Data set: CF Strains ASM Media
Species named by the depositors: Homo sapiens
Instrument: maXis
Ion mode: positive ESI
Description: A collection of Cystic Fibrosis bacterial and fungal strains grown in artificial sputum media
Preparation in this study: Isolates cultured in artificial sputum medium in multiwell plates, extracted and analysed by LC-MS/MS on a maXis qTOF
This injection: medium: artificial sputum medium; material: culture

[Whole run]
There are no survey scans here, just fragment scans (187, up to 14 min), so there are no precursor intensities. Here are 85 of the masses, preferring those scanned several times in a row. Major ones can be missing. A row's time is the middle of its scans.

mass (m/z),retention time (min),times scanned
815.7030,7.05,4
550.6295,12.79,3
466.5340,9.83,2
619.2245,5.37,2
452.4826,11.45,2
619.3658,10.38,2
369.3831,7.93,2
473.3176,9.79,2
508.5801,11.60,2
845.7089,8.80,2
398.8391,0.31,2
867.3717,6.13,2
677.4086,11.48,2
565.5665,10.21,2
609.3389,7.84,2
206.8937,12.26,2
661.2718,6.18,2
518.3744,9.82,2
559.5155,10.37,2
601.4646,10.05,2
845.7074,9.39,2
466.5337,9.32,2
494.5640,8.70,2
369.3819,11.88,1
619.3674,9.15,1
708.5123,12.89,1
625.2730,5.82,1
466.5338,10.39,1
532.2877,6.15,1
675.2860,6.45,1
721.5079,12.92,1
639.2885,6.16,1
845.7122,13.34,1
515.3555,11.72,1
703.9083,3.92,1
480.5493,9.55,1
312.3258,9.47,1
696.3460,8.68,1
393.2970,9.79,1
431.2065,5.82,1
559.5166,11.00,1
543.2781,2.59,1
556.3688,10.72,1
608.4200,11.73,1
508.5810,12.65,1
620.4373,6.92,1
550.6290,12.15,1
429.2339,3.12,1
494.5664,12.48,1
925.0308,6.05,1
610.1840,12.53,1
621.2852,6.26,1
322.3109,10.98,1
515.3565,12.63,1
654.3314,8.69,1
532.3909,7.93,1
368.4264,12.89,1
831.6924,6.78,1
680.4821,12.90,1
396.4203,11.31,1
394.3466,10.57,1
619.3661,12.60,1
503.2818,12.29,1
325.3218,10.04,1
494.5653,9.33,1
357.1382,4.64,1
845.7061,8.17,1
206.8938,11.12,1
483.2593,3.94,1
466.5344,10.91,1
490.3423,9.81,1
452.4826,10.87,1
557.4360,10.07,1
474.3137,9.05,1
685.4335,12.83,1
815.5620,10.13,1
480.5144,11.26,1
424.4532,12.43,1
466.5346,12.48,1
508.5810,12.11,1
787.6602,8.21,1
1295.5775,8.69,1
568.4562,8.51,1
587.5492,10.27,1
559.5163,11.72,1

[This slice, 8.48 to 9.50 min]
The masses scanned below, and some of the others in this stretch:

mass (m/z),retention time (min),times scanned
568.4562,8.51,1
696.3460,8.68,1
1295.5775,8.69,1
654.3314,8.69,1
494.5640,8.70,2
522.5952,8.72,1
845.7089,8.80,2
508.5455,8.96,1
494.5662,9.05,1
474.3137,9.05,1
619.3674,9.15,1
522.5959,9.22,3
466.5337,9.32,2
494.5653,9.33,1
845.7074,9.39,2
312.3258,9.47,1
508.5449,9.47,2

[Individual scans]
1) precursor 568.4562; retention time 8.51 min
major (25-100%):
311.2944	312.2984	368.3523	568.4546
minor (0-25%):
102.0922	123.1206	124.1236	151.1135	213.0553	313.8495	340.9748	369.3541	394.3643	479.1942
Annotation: Ion C33H62NO6+, likely [M+H]+ of C33H61NO6; structure open. This scan alone may not settle the call.
Peaks: m/z 102.0922 C5H12NO+; m/z 311.2944 C20H39O2+; m/z 368.3523 C23H46NO2+; m/z 568.4546 C33H62NO6+ precursor
Chance of each structure for C33H61NO6 [M+H]+: CCCCCCCCCCCCCCCCCC(=O)OCCN1C(C)(C)CC(OC(=O)CCC(=O)O)CC1(C)C (in silico), p=15%; not listed, p=85%

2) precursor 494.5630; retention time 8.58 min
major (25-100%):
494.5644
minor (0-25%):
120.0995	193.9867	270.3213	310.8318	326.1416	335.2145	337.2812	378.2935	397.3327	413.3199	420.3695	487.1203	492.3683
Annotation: Tentative composition C34H72N+. This scan alone may not settle the call.

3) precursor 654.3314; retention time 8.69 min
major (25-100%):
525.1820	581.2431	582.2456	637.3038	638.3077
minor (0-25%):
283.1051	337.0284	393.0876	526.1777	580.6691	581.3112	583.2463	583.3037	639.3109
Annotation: Tentative composition C33H54NO8P2+. The call may need more than this one scan.
Peaks: m/z 393.0876 C15H23O8P2+; m/z 525.1820 C25H35O8P2+; m/z 526.1777 C24H34NO8P2+; m/z 581.2431 C29H43O8P2+ loss of C4H11N; m/z 637.3038 C33H51O8P2+ loss of NH3
Chance of each structure for C33H50O8P2 [M+NH4]+: CC(C)(C)c1ccc(OP2(=O)OCC3(CO2)COP(=O)(Oc2ccc(C(C)(C)C)cc2C(C)(C)C)OC3)c(C(C)(C)C)c1, p=30%; not listed, p=70%

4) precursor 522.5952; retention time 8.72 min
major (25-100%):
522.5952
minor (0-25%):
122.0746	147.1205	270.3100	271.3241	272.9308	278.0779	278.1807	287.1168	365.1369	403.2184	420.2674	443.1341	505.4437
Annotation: Tentative composition C36H76N+. This scan alone may not settle the call.

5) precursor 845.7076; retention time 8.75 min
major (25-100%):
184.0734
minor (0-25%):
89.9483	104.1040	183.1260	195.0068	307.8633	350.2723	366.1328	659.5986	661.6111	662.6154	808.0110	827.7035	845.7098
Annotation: A weak lead: PC O-40:2, C48H94NO7P, [M+NH4]+.
Peaks: m/z 184.0734 C5H15NO4P+; m/z 827.7035 C48H96N2O6P+ loss of H2O; m/z 845.7098 C48H98N2O7P+ precursor

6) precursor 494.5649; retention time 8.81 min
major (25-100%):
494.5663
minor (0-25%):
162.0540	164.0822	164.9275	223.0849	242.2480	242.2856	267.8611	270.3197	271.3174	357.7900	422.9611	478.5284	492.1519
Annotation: Tentative composition C34H72N+. This scan alone may not settle the call.

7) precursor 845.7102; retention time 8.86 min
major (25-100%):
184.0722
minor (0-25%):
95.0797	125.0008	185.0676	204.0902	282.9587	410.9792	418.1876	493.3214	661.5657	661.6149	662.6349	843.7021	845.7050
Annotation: A weak lead: PC O-40:2, C48H94NO7P, [M+NH4]+.
Peaks: m/z 125.0008 C2H6O4P+; m/z 184.0722 C5H15NO4P+; m/z 185.0676 C4H14N2O4P+; m/z 661.5657 C37H78N2O5P+; m/z 661.6149 C43H81O4+

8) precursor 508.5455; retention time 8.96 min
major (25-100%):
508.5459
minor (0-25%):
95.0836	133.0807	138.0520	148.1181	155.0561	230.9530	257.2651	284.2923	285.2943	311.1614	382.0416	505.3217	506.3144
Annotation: Tentative composition C34H70NO+.

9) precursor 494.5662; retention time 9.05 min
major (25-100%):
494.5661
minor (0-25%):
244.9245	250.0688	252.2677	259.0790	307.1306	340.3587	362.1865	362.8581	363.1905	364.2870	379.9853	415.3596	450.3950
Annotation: Tentative composition C34H72N+.

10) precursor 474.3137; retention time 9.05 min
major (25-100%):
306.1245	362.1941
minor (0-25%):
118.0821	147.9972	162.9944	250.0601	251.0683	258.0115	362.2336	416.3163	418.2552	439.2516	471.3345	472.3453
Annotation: Tentative composition C28H45NO3P+. This scan alone may not settle the call.

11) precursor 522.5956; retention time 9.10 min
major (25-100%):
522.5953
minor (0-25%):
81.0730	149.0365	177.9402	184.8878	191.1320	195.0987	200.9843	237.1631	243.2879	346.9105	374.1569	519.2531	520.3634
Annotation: Tentative composition C36H76N+. This scan alone may not settle the call. Some main peaks are unassigned, so the spectrum may be mixed.

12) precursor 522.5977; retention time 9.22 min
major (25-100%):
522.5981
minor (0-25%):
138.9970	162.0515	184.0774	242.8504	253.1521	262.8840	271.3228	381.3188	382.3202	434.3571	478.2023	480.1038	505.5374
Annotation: Tentative composition C36H76N+.

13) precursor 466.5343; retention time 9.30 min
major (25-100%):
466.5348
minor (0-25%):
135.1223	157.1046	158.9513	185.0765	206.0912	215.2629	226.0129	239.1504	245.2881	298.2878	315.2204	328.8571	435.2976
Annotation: Tentative composition C32H68N+. This scan alone may not settle the call.

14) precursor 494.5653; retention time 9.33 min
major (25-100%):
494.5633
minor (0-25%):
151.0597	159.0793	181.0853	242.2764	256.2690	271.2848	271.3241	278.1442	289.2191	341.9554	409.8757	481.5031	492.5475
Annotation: Tentative composition C34H72N+.

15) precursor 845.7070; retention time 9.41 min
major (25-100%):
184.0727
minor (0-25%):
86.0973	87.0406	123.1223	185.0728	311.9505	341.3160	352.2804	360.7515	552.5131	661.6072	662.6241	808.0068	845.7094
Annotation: A weak lead: PC O-40:2, C48H94NO7P, [M+NH4]+.
Peaks: m/z 86.0973 C5H12N+; m/z 184.0727 C5H15NO4P+; m/z 341.3160 C20H41N2O2+; m/z 845.7094 C48H98N2O7P+ precursor

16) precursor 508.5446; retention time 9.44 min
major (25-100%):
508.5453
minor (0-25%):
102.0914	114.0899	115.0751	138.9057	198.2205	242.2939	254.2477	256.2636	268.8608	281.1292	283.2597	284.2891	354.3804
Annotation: Tentative composition C34H70NO+. This scan alone may not settle the call.

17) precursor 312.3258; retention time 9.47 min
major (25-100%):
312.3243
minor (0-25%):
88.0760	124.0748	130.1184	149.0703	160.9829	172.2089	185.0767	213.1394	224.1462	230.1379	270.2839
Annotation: Tentative composition C20H42NO+.

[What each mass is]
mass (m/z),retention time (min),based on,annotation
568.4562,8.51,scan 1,probably C33H61NO6 [M+H]+
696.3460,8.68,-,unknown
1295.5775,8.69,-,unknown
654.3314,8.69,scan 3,tentatively C33H54NO8P2+
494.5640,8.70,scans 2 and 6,tentatively C34H72N+
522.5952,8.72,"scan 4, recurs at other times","tentatively C36H76N+ (perhaps background, or a peak's tail)"
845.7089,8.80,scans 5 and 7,"tentatively PC O-40:2, C48H94NO7P [M+NH4]+"
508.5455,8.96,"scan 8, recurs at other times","tentatively C34H70NO+ (perhaps background, or a peak's tail)"
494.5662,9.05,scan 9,tentatively C34H72N+
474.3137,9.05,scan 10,tentatively C28H45NO3P+
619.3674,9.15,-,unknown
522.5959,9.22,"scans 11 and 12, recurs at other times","tentatively C36H76N+ (the spectrum may be mixed) (perhaps background, or a peak's tail)"
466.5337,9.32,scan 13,tentatively C32H68N+
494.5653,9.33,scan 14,tentatively C34H72N+
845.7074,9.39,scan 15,"tentatively PC O-40:2, C48H94NO7P [M+NH4]+"
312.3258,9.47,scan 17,tentatively C20H42NO+
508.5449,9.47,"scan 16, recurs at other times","tentatively C34H70NO+ (perhaps background, or a peak's tail)"